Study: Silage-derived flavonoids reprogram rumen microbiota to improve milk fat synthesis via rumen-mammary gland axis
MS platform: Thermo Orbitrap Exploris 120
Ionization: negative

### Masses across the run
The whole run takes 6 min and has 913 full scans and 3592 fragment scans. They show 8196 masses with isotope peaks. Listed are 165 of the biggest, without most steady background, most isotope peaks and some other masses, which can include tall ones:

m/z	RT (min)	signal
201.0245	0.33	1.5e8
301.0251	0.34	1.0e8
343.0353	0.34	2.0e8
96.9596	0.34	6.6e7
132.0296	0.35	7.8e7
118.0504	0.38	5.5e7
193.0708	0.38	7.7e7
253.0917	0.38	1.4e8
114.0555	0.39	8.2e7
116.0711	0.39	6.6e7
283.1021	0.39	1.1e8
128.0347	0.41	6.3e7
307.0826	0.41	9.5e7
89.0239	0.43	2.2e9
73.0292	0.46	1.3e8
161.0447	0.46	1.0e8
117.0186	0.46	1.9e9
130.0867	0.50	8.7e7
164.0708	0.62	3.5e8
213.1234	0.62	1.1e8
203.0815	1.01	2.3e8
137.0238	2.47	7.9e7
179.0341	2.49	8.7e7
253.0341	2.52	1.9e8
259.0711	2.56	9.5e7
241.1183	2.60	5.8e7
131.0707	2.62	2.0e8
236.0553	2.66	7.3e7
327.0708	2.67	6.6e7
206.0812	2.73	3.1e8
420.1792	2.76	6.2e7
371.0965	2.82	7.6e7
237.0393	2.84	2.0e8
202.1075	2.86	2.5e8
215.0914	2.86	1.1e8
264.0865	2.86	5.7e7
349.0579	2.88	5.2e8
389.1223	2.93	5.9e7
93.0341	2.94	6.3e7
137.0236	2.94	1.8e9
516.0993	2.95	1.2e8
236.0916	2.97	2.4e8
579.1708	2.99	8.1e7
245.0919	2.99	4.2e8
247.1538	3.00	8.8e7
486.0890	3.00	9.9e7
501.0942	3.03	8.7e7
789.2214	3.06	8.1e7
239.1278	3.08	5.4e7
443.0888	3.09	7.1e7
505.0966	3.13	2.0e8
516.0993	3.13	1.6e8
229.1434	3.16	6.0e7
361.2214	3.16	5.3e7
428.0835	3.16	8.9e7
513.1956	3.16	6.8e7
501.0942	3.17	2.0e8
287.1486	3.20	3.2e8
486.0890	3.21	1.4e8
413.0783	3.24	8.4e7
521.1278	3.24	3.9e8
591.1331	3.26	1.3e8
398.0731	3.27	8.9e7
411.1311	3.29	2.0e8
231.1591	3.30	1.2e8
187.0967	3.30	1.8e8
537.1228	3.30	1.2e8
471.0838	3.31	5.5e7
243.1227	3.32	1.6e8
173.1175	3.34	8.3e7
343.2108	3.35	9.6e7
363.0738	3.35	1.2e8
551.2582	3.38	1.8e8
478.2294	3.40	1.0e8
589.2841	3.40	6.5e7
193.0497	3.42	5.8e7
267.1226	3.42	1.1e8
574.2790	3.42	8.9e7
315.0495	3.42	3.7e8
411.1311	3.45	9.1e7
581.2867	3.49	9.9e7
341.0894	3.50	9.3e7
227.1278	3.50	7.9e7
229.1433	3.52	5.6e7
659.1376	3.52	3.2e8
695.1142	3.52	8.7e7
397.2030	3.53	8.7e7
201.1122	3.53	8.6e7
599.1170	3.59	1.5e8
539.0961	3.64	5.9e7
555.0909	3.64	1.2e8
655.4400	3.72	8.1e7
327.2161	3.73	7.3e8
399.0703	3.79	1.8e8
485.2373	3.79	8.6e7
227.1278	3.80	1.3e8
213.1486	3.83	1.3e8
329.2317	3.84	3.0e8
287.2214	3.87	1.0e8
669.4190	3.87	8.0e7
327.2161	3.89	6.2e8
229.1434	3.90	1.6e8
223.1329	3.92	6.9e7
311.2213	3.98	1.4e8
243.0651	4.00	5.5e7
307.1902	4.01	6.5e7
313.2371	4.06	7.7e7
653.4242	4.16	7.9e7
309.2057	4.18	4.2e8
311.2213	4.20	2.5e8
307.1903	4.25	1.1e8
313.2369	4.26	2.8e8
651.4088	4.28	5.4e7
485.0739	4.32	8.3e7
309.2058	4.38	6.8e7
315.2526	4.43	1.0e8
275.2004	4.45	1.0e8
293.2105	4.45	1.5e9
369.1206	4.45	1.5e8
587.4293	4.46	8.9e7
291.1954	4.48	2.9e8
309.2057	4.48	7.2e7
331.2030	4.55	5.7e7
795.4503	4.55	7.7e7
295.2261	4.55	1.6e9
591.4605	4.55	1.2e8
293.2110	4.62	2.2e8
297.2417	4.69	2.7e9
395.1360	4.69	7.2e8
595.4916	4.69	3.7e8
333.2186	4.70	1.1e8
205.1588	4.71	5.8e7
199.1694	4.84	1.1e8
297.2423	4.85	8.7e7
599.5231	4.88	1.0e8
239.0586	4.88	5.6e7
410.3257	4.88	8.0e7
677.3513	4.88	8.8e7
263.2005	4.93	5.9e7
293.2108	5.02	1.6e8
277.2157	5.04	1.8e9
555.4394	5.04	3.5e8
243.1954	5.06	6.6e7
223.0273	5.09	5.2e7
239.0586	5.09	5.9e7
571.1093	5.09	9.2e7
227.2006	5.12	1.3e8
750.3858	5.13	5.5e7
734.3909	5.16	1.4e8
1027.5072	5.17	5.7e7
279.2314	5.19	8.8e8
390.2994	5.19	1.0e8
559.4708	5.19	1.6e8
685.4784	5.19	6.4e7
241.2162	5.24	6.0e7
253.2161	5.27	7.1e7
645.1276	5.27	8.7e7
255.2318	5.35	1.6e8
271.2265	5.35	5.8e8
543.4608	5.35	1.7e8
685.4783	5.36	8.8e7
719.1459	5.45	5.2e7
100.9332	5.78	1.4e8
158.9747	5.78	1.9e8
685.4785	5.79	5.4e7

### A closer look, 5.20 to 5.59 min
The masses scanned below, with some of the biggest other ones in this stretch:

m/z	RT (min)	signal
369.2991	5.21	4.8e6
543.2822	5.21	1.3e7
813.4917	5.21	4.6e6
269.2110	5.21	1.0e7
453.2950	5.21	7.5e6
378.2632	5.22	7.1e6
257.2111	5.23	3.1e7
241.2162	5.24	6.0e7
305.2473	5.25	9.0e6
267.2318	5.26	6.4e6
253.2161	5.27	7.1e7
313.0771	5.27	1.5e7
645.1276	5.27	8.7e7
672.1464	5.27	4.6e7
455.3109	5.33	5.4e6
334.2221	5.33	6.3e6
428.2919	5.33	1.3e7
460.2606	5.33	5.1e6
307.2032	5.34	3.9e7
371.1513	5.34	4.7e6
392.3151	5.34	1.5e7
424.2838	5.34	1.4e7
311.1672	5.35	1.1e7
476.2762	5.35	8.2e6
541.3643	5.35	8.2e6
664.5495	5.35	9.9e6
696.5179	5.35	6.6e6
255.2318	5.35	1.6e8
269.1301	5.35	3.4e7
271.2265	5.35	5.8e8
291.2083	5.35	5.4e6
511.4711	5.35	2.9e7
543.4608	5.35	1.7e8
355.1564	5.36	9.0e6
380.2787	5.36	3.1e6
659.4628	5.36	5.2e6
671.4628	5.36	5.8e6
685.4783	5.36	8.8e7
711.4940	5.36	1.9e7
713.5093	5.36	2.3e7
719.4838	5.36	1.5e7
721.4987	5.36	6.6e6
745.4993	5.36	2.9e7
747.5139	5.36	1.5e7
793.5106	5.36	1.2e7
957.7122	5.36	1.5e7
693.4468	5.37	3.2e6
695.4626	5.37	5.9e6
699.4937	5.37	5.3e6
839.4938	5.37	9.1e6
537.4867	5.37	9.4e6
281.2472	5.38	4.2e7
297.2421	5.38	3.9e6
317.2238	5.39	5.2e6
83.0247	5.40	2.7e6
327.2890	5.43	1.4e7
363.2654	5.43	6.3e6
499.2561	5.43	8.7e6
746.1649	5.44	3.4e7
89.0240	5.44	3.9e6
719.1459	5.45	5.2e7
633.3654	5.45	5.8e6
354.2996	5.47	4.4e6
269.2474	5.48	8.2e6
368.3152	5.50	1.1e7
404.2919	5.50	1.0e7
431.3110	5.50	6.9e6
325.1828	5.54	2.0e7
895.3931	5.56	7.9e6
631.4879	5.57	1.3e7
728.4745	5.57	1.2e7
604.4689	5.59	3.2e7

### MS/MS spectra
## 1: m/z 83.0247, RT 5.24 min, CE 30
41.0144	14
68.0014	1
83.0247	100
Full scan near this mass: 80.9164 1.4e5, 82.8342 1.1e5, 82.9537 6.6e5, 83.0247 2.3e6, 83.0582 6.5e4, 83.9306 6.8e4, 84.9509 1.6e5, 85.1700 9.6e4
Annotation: Ion C3H3N2O-, likely [M-H]- of C3H4N2O; structure open. Confidence 0.99.
Structure candidates for C3H4N2O [M-H]-, most likely first:
- 39% N-cyanoacetamide, CC(=O)NC#N
- 61% not listed
Annotated peaks:
- 83.0247 C3H3N2O- (precursor)
- 68.0014 C2N2O-•

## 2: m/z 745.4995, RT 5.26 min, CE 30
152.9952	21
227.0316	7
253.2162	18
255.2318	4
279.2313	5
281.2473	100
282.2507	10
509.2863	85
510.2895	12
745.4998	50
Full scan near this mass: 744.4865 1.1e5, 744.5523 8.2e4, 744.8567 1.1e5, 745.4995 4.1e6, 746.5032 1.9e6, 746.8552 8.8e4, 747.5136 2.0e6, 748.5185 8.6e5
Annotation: [M-H]- of PG 16:1_18:1, C40H75O10P (rule-based lipid annotation). Double-bond positions are not determined.
Annotated peaks:
- 745.4998 C40H74O10P- (precursor)
- 509.2863 C24H46O9P-
- 281.2473 C18H33O2-
- 279.2313 C18H31O2-
- 253.2162 C16H29O2-
- 227.0316 C6H12O7P-
- 152.9952 C3H6O5P-

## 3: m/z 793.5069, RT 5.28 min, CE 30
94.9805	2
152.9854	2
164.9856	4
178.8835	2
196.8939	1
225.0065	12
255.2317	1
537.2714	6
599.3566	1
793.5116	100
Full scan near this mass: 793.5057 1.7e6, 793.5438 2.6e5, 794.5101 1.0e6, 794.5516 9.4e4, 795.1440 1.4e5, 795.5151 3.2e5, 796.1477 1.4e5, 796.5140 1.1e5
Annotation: Ion C41H77O12S-, likely [M-H]- of C41H78O12S; structure open. Confidence 0.98. Likely class: Glycerolipids.
Annotated peaks:
- 793.5116 C41H77O12S- (precursor)
- 537.2714 C25H45O10S-
- 255.2317 C16H31O2-
- 225.0065 C6H9O7S-
- 164.9856 C4H5O5S-
- 152.9854 C3H5O5S-
- 94.9805 CH3O3S-

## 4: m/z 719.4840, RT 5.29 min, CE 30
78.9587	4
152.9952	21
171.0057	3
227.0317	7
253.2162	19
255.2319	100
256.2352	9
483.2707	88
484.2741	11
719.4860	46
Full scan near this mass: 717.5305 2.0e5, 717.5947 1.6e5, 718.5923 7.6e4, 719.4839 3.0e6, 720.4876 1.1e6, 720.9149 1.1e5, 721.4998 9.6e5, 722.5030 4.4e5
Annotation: Level 3: PG 16:0_16:1 | C38H73O10P | [M-H]-. Chain lengths come from the fragments; sn-positions and double-bond positions are open.
Annotated peaks:
- 719.4860 C38H72O10P- (precursor)
- 483.2707 C22H44O9P-
- 255.2319 C16H31O2-
- 253.2162 C16H29O2-
- 227.0317 C6H12O7P-
- 152.9952 C3H6O5P-

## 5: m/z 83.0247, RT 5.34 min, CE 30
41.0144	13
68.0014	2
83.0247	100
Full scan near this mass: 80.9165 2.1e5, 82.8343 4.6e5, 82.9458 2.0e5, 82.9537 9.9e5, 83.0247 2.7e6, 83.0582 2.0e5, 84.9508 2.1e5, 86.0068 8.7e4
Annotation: Ion C3H3N2O-, likely [M-H]- of C3H4N2O; structure open. Confidence 0.98.
Structure candidates for C3H4N2O [M-H]-, most likely first:
- 43% N-cyanoacetamide, CC(=O)NC#N
- 57% not listed
Annotated peaks:
- 83.0247 C3H3N2O- (precursor)
- 68.0014 C2N2O-•

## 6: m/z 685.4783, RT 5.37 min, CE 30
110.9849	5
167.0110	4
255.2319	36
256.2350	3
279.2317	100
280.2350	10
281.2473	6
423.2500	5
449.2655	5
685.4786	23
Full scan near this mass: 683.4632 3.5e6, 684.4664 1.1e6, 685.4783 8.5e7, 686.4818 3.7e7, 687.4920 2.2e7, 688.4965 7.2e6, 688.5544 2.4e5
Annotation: Ion formula C38H70O8P-; adduct and structure open. Confidence 1.00.
Annotated peaks:
- 685.4786 C38H70O8P- (precursor)
- 449.2655 C22H42O7P-
- 423.2500 C20H40O7P-
- 281.2473 C18H33O2-
- 279.2317 C18H31O2-
- 255.2319 C16H31O2-
- 110.9849 CH4O4P-

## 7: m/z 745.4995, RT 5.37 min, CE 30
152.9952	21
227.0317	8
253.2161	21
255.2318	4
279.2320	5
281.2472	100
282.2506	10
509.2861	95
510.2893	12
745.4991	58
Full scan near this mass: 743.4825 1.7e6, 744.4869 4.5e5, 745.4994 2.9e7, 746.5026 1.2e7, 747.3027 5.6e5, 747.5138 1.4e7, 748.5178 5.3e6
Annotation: Fragments are those of a phosphatidylglycerol (or its isomer BMP). Mass fits PG 16:1_18:1, C40H75O10P, as [M-H]-.
Annotated peaks:
- 745.4991 C40H74O10P- (precursor)
- 509.2861 C24H46O9P-
- 281.2472 C18H33O2-
- 279.2320 C18H31O2-
- 253.2161 C16H29O2-
- 227.0317 C6H12O7P-
- 152.9952 C3H6O5P-

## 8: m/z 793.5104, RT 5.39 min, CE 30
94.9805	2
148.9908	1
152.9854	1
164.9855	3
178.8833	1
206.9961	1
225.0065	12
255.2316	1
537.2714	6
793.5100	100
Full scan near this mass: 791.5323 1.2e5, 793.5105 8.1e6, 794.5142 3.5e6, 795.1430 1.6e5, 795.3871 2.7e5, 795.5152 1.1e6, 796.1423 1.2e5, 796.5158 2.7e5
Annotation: SQDG 32:0, C41H78O12S, [M-H]-; sulfoquinovosyldiacylglycerol by its class-specific fragments. Sum composition; the individual chains are not resolved.
Annotated peaks:
- 793.5100 C41H77O12S- (precursor)
- 537.2714 C25H45O10S-
- 255.2316 C16H31O2-
- 225.0065 C6H9O7S-
- 206.9961 C6H7O6S-
- 164.9855 C4H5O5S-
- 152.9854 C3H5O5S-
- 148.9908 C4H5O4S-
- 94.9805 CH3O3S-

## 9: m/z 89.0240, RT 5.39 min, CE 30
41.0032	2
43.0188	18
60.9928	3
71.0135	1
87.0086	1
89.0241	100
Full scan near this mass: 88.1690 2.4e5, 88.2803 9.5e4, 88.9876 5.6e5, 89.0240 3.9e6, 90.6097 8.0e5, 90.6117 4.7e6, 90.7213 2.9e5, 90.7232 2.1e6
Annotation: Ion formula C3H5O3-; adduct and structure open. Confidence 1.00.
Annotated peaks:
- 89.0241 C3H5O3- (precursor)
- 71.0135 C3H3O2-
- 60.9928 CHO3-
- 43.0188 C2H3O-
- 41.0032 C2HO-

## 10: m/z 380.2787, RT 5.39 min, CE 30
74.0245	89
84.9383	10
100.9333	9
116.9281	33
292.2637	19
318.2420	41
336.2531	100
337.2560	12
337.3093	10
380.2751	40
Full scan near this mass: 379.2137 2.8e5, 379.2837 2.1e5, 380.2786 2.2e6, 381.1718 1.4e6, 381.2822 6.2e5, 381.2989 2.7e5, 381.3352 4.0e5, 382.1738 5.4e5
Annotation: Ion C22H38NO4-, likely [M-H]- of C22H39NO4; structure open. Confidence 0.95.
Annotated peaks:
- 380.2751 C22H38NO4- (precursor)
- 336.2531 C20H34NO3-
- 318.2420 C20H32NO2-
- 292.2637 C19H34NO-
- 74.0245 C2H4NO2-

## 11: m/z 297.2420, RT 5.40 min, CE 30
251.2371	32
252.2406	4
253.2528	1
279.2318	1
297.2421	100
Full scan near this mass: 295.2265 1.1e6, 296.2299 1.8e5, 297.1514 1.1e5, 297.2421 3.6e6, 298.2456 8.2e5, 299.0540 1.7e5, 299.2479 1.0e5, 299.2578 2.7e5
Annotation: Ion formula C18H33O3-; adduct and structure open. Confidence 1.00.
Annotated peaks:
- 297.2421 C18H33O3- (precursor)
- 251.2371 C17H31O-

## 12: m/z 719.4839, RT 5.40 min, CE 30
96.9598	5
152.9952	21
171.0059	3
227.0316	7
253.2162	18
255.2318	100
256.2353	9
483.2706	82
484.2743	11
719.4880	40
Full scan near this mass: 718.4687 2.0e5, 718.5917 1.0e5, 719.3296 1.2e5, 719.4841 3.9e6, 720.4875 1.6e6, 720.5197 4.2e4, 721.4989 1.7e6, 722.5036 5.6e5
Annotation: PG 16:0_16:1, C38H73O10P, [M-H]-; phosphatidylglycerol (or its isomer BMP) by its class-specific fragments. Chain lengths come from the fragments; sn-positions and double-bond positions are open.
Annotated peaks:
- 719.4880 C38H72O10P- (precursor)
- 483.2706 C22H44O9P-
- 255.2318 C16H31O2-
- 253.2162 C16H29O2-
- 227.0316 C6H12O7P-
- 152.9952 C3H6O5P-

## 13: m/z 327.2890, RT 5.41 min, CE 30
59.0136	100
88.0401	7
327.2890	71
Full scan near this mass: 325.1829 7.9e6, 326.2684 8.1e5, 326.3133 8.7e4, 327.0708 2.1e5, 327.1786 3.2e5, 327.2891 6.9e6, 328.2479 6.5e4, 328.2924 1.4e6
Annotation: Ion formula C20H39O3-; adduct and structure open. Confidence 1.00.
Annotated peaks:
- 327.2890 C20H39O3- (precursor)
- 59.0136 C2H3O2-

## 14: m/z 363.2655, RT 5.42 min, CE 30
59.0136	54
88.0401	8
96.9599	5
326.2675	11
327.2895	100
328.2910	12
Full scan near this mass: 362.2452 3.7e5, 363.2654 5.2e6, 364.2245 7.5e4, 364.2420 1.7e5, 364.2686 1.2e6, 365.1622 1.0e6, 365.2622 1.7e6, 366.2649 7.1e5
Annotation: Ion C20H40ClO3-, likely [M+Cl]- of C20H40O3; structure open. Confidence 0.95.
Annotated peaks:
- 327.2895 C20H39O3-
- 59.0136 C2H3O2-

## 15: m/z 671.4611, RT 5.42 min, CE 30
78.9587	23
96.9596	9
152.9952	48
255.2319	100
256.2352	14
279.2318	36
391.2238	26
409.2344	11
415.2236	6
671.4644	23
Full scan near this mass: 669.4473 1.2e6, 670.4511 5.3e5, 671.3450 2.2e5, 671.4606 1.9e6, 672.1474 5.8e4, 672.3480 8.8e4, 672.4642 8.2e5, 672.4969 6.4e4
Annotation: Elutes with scan 6, and together they fit one molecule, C36H67O6P, as [M+CH3COO]- there and [M+HCOO]- here. Without that clue: Fragments are those of a phosphatidic acid. Mass fits PA 16:0_18:2, C37H69O8P, as [M-H]-.
Annotated peaks:
- 671.4644 C37H68O8P- (precursor)
- 415.2236 C21H36O6P-
- 409.2344 C19H38O7P-
- 391.2238 C19H36O6P-
- 279.2318 C18H31O2-
- 255.2319 C16H31O2-
- 152.9952 C3H6O5P-
- 78.9587 O3P-

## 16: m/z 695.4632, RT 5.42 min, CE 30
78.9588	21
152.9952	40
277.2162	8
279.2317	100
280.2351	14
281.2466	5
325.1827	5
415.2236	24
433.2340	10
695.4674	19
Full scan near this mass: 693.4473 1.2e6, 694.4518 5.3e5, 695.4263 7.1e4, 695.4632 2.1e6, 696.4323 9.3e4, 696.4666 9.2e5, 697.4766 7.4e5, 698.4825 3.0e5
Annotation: Level 3: PA 18:2_18:2 | C39H69O8P | [M-H]-. Chain lengths come from the fragments; sn-positions and double-bond positions are open.
Annotated peaks:
- 695.4674 C39H68O8P- (precursor)
- 433.2340 C21H38O7P-
- 415.2236 C21H36O6P-
- 281.2466 C18H33O2-
- 279.2317 C18H31O2-
- 277.2162 C18H29O2-
- 152.9952 C3H6O5P-
- 78.9588 O3P-

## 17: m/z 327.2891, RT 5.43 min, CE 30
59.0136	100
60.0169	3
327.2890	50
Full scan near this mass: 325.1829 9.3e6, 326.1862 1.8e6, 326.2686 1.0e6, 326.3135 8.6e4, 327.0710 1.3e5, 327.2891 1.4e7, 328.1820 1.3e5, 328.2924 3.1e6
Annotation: Comes out with scan 14, and together they fit one molecule, C20H40O3, as [M+Cl]- there and [M-H]- here. That would make the ion C20H39O3-.
Annotated peaks:
- 327.2890 C20H39O3- (precursor)
- 59.0136 C2H3O2-

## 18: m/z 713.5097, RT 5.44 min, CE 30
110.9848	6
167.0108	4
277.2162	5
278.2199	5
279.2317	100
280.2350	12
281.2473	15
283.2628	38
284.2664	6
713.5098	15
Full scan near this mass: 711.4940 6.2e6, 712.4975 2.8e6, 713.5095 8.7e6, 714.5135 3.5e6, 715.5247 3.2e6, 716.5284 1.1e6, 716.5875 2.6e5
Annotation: C40H75O8P, seen as [M-H]-: *OCC(COP(=O)(O)OC)O* with * = 2 chains, 36:2 in total. Sum composition; the individual chains are not resolved.
Annotated peaks:
- 713.5098 C40H74O8P- (precursor)
- 283.2628 C18H35O2-
- 281.2473 C18H33O2-
- 279.2317 C18H31O2-
- 167.0108 C4H8O5P-
- 110.9848 CH4O4P-

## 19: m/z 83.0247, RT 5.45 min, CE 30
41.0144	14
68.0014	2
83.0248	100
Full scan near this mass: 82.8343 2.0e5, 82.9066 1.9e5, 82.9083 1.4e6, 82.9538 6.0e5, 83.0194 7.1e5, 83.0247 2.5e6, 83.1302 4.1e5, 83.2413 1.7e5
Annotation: Ion C3H3N2O-, likely [M-H]- of C3H4N2O; structure open. Confidence 0.98.
Structure candidates for C3H4N2O [M-H]-, most likely first:
- 43% N-cyanoacetamide, CC(=O)NC#N
- 57% not listed
Annotated peaks:
- 83.0248 C3H3N2O- (precursor)
- 68.0014 C2N2O-•

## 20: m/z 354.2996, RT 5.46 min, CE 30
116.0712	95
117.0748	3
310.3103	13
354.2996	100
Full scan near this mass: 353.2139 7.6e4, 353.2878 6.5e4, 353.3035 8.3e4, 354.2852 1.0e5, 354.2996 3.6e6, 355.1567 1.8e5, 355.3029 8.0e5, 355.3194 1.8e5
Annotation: Ion formula C21H40NO3-; adduct and structure open. Confidence 1.00. Likely class: Carboxylic acids and derivatives.
Annotated peaks:
- 354.2996 C21H40NO3- (precursor)
- 310.3103 C20H40NO-
- 116.0712 C5H10NO2-

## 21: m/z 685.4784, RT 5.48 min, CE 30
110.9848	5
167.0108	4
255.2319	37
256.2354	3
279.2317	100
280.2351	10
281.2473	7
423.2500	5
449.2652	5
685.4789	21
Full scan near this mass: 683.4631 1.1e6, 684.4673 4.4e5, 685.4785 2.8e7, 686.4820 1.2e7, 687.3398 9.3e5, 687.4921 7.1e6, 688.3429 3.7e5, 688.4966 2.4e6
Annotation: Ion C38H70O8P-, likely [M-H]- of C38H71O8P; structure open. Confidence 1.00.
Structure candidates for C38H71O8P [M-H]-, most likely first:
- 13% CCCCCC=CCC=CCCCCCCCC(=O)OCC(COP(=O)(O)OC)OC(=O)CCCCCCCCCCCCCCC (in silico)
- 11% CCCCCCC=CCCCCCCCC(=O)OCC(COP(=O)(O)OC)OC(=O)CCCCCCCC=CCCCCCCCC
- 4% CCCCCCCC=CCCCCCCCC(=O)OCC(COP(=O)(O)OC)OC(=O)CCCCCCCC=CCCCCCCC
- 72% not listed
Annotated peaks:
- 685.4789 C38H70O8P- (precursor)
- 449.2652 C22H42O7P-
- 423.2500 C20H40O7P-
- 281.2473 C18H33O2-
- 279.2317 C18H31O2-
- 255.2319 C16H31O2-
- 110.9848 CH4O4P-

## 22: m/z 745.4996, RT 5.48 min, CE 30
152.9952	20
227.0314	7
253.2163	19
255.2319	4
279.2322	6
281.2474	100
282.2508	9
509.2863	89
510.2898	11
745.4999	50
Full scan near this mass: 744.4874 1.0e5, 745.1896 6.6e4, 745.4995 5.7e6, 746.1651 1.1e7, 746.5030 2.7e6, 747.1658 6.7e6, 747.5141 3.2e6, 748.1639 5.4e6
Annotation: Appears at about the same time as scan 21, and together they fit one molecule, C38H71O8P, as [M-H]- there and [M+CH3COO]- here. So this ion is probably C40H74O10P-.
Annotated peaks:
- 745.4999 C40H74O10P- (precursor)
- 509.2863 C24H46O9P-
- 281.2474 C18H33O2-
- 279.2322 C18H31O2-
- 253.2163 C16H29O2-
- 227.0314 C6H12O7P-
- 152.9952 C3H6O5P-

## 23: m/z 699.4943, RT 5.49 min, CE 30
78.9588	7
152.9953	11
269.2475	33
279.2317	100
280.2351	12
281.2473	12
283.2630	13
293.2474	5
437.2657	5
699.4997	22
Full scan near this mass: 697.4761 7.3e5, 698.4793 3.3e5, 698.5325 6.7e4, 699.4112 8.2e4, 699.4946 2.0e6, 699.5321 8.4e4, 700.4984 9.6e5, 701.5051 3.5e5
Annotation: phosphatidic acid; PA 36:2; C39H73O8P; [M-H]-. Only the total of carbons and double bonds is known.
Annotated peaks:
- 699.4997 C39H72O8P- (precursor)
- 437.2657 C21H42O7P-
- 293.2474 C19H33O2-
- 283.2630 C18H35O2-
- 281.2473 C18H33O2-
- 279.2317 C18H31O2-
- 269.2475 C17H33O2-
- 152.9953 C3H6O5P-
- 78.9588 O3P-

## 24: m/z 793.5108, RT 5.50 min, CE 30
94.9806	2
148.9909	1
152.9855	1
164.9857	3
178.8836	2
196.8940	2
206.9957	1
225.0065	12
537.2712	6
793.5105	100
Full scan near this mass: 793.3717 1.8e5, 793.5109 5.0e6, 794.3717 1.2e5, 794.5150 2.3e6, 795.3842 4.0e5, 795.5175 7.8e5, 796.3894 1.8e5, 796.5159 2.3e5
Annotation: Lipid: SQDG 32:0 (C41H78O12S, [M-H]-). Sum composition; the individual chains are not resolved.
Annotated peaks:
- 793.5105 C41H77O12S- (precursor)
- 537.2712 C25H45O10S-
- 225.0065 C6H9O7S-
- 206.9957 C6H7O6S-
- 164.9857 C4H5O5S-
- 152.9855 C3H5O5S-
- 148.9909 C4H5O4S-
- 94.9806 CH3O3S-

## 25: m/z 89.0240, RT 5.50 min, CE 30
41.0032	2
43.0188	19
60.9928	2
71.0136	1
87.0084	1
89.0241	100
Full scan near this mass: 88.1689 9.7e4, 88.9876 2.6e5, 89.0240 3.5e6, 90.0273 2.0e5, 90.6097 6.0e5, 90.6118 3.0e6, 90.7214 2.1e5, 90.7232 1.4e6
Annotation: Ion formula C3H5O3-; adduct and structure open. Confidence 1.00.
Annotated peaks:
- 89.0241 C3H5O3- (precursor)
- 71.0136 C3H3O2-
- 60.9928 CHO3-
- 43.0188 C2H3O-
- 41.0032 C2HO-

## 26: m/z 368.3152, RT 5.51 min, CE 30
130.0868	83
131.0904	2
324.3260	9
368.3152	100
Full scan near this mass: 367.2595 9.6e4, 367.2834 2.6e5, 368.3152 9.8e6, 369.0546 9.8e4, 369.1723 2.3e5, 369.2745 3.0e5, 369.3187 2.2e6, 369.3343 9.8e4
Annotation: Ion formula C22H42NO3-; adduct and structure open. Confidence 1.00. Likely class: Carboxylic acids and derivatives.
Annotated peaks:
- 368.3152 C22H42NO3- (precursor)
- 324.3260 C21H42NO-
- 130.0868 C6H12NO2-

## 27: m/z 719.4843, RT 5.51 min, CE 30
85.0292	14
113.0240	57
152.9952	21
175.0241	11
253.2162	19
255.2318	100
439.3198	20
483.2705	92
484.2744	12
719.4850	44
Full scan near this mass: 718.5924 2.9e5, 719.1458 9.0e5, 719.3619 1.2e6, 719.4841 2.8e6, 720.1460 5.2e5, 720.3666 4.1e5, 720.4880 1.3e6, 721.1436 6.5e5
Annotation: PG 16:0_16:1, C38H73O10P, [M-H]-; phosphatidylglycerol (or its isomer BMP) by its class-specific fragments.
Annotated peaks:
- 719.4850 C38H72O10P- (precursor)
- 483.2705 C22H44O9P-
- 255.2318 C16H31O2-
- 253.2162 C16H29O2-
- 175.0241 C6H7O6-
- 152.9952 C3H6O5P-
- 113.0240 C5H5O3-
- 85.0292 C4H5O2-

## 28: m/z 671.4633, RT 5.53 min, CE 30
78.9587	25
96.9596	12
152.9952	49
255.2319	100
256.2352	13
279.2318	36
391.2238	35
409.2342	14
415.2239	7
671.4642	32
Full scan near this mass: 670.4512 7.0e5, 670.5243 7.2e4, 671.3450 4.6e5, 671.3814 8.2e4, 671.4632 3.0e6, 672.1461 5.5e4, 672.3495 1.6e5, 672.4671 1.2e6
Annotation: Elutes with scan 6, and the two masses fit one molecule, C36H67O6P, as [M+CH3COO]- there and [M+HCOO]- here. Without that clue: The fragments point to phosphatidic acid: PA 16:0_18:2, C37H69O8P, [M-H]-.
Annotated peaks:
- 671.4642 C37H68O8P- (precursor)
- 415.2239 C21H36O6P-
- 409.2342 C19H38O7P-
- 391.2238 C19H36O6P-
- 279.2318 C18H31O2-
- 255.2319 C16H31O2-
- 152.9952 C3H6O5P-
- 78.9587 O3P-

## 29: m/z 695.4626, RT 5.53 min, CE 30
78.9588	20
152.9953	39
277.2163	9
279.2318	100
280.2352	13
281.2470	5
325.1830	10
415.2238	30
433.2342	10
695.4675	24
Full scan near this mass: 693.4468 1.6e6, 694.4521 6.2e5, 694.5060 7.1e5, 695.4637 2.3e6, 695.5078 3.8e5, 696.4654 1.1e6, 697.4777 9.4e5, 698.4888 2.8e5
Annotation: Lipid: PA 18:2_18:2 (C39H69O8P, [M-H]-). Double-bond positions are not determined.
Annotated peaks:
- 695.4675 C39H68O8P- (precursor)
- 433.2342 C21H38O7P-
- 415.2238 C21H36O6P-
- 281.2470 C18H33O2-
- 279.2318 C18H31O2-
- 277.2163 C18H29O2-
- 152.9953 C3H6O5P-
- 78.9588 O3P-

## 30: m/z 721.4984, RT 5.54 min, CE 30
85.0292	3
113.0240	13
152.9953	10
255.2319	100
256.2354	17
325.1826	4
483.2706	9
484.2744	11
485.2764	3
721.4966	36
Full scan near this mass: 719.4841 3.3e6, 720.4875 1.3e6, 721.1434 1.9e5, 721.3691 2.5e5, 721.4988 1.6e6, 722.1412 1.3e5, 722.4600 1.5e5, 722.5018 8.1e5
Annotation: PG 16:0_16:0, C38H75O10P, [M-H]-; phosphatidylglycerol (or its isomer BMP) by its class-specific fragments. The spectrum gives chain length, not branching or attachment site.
Annotated peaks:
- 721.4966 C38H74O10P- (precursor)
- 483.2706 C22H44O9P-
- 255.2319 C16H31O2-
- 152.9953 C3H6O5P-
- 113.0240 C5H5O3-

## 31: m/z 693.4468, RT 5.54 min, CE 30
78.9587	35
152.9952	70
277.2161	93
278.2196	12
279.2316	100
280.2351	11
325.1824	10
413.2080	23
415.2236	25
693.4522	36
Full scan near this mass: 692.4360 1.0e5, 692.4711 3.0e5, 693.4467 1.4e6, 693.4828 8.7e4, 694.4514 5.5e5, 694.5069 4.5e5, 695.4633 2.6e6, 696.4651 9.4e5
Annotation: Elutes with scan 15, and the two masses fit one molecule, C37H69O8P, as [M-H]- there and [M+Na-2H]- here. Without that clue: phosphatidic acid; PA 18:2_18:3; C39H67O8P; [M-H]-. Double-bond positions are not determined.
Annotated peaks:
- 693.4522 C39H66O8P- (precursor)
- 415.2236 C21H36O6P-
- 413.2080 C21H34O6P-
- 279.2316 C18H31O2-
- 277.2161 C18H29O2-
- 152.9952 C3H6O5P-
- 78.9587 O3P-

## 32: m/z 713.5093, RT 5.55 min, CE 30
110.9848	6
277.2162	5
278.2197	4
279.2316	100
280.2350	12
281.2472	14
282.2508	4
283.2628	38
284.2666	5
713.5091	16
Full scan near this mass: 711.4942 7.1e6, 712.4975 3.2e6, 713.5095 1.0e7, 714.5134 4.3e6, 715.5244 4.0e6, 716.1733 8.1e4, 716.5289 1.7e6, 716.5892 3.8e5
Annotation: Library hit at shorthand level: *OCC(COP(=O)(O)OC)O* with * = 2 chains, 36:2 in total | C40H75O8P | [M-H]-.
Annotated peaks:
- 713.5091 C40H74O8P- (precursor)
- 283.2628 C18H35O2-
- 281.2472 C18H33O2-
- 279.2316 C18H31O2-
- 110.9848 CH4O4P-

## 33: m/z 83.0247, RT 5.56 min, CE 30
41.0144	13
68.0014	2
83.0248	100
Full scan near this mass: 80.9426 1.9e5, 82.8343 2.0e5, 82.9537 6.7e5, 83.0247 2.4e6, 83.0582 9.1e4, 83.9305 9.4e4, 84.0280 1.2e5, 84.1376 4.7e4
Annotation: Ion C3H3N2O-, likely [M-H]- of C3H4N2O; structure open. Confidence 0.98.
Structure candidates for C3H4N2O [M-H]-, most likely first:
- 43% N-cyanoacetamide, CC(=O)NC#N
- 57% not listed
Annotated peaks:
- 83.0248 C3H3N2O- (precursor)
- 68.0014 C2N2O-•

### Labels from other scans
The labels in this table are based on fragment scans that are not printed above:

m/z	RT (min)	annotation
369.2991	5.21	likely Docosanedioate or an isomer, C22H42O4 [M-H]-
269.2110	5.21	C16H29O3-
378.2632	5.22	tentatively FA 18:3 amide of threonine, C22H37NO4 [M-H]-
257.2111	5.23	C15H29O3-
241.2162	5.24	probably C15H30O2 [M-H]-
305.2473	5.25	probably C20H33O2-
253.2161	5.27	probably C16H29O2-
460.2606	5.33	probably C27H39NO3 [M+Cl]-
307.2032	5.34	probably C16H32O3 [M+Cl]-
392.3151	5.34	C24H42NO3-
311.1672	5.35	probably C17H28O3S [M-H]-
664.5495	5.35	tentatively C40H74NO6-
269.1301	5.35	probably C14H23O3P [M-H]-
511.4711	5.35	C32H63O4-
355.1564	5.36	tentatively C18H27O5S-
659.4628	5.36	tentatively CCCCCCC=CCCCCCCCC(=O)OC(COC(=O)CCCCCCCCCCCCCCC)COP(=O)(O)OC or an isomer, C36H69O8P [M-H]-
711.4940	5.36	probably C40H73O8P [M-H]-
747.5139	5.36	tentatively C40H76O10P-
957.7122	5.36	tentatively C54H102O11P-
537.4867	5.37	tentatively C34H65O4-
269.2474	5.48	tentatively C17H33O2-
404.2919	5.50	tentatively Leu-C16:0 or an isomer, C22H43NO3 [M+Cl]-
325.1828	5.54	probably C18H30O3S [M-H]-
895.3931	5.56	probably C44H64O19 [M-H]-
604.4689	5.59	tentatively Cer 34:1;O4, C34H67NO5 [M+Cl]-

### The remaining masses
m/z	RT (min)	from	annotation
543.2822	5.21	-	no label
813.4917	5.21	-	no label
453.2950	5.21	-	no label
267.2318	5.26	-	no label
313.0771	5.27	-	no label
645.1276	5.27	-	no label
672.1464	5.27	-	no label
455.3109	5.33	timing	probably [M+NO3]- of the molecule that gives 392.3151 (C24H43NO3)
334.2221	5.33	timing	probably [M+NO3]- of the molecule that gives 307.2032 (C16H32O3)
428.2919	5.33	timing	probably [M+Cl]- of the molecule that gives 392.3151 (C24H43NO3)
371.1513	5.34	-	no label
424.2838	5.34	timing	probably [M-H]- of the molecule that gives 460.2606 (C27H39NO3)
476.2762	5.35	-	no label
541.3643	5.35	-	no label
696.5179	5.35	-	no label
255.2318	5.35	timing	probably an in-source fragment of the molecule that gives 685.4783 (C38H71O8P)
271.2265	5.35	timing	probably [M-H]- of the molecule that gives 307.2032 (C16H32O3)
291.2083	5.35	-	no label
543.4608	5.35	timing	probably [2M-H]- of the molecule that gives 307.2032 (C16H32O3)
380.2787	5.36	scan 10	probably C22H39NO4 [M-H]-
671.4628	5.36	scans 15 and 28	PA 16:0_18:2, C37H69O8P [M-H]-
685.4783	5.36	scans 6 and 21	probably C38H71O8P [M-H]-
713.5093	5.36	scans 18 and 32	probably C40H75O8P [M-H]-
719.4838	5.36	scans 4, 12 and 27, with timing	PG 16:0_16:1 or its isomer BMP, C38H73O10P [M-H]-, though it may just be [M+CH3COO]- of the molecule that gives 659.4628 (C36H69O8P)
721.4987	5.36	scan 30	PG 16:0_16:0 or its isomer BMP, C38H75O10P [M-H]-
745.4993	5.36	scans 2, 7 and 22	PG 16:1_18:1 or its isomer BMP, C40H75O10P [M-H]-
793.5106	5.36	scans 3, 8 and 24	SQDG 32:0, C41H78O12S [M-H]-
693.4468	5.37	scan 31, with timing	PA 18:2_18:3, C39H67O8P [M-H]-, though it may just be [M+Na-2H]- of the molecule that gives 671.4628 (PA 16:0_18:2)
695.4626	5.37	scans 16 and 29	PA 18:2_18:2, C39H69O8P [M-H]-
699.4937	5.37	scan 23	PA 36:2, C39H73O8P [M-H]-
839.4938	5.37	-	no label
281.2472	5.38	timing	probably an in-source fragment of the molecule that gives 745.4993 (PG 16:1_18:1 or its isomer BMP)
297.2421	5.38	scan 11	C18H33O3-
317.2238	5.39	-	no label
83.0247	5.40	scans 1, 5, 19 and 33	probably C3H4N2O [M-H]-
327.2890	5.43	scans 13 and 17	probably C20H40O3 [M-H]-
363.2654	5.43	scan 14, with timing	probably [M+Cl]- of the molecule that gives 327.2890 (C20H40O3)
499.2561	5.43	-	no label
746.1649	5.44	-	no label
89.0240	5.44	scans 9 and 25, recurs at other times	C3H5O3- (perhaps background, or a peak's tail)
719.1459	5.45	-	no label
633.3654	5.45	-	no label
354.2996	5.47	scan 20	C21H40NO3-
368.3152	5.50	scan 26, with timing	probably [M-H]- of the molecule that gives 404.2919 (tentatively Leu-C16:0 or an isomer)
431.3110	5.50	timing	probably [M+NO3]- of the molecule that gives 404.2919 (tentatively Leu-C16:0 or an isomer)
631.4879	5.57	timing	probably [M+NO3]- of the molecule that gives 604.4689 (tentatively Cer 34:1;O4)
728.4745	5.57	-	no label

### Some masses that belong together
- At 5.33 min, 2 masses probably come from one molecule, C27H39NO3: 460.2606 [M+Cl]- and 424.2838 [M-H]-.
- At 5.34 min, 4 masses probably come from one molecule, C16H32O3: 307.2032 [M+Cl]-, 271.2265 [M-H]-, 334.2221 [M+NO3]- and 543.4608 [2M-H]-.
- At 5.34 min, 3 masses probably come from one molecule, C24H43NO3: 392.3151 [M-H]-, 428.2919 [M+Cl]- and 455.3109 [M+NO3]-.
- At 5.36 min, 2 masses probably come from one molecule, PG 16:1_18:1 or its isomer BMP (C40H75O10P): 745.4993 [M-H]- and 281.2472 fragment.
- At 5.36 min, 2 masses probably come from one molecule, C38H71O8P: 685.4783 [M-H]- and 255.2318 fragment.
- At 5.43 min, 2 masses probably come from one molecule, C20H40O3: 327.2890 [M-H]- and 363.2654 [M+Cl]-.
- At 5.50 min, 3 masses probably come from one molecule, tentatively Leu-C16:0 or an isomer (C22H43NO3): 404.2919 [M+Cl]-, 368.3152 [M-H]- and 431.3110 [M+NO3]-.
- At 5.59 min, 2 masses probably come from one molecule, tentatively Cer 34:1;O4 (C34H67NO5): 604.4689 [M+Cl]- and 631.4879 [M+NO3]-.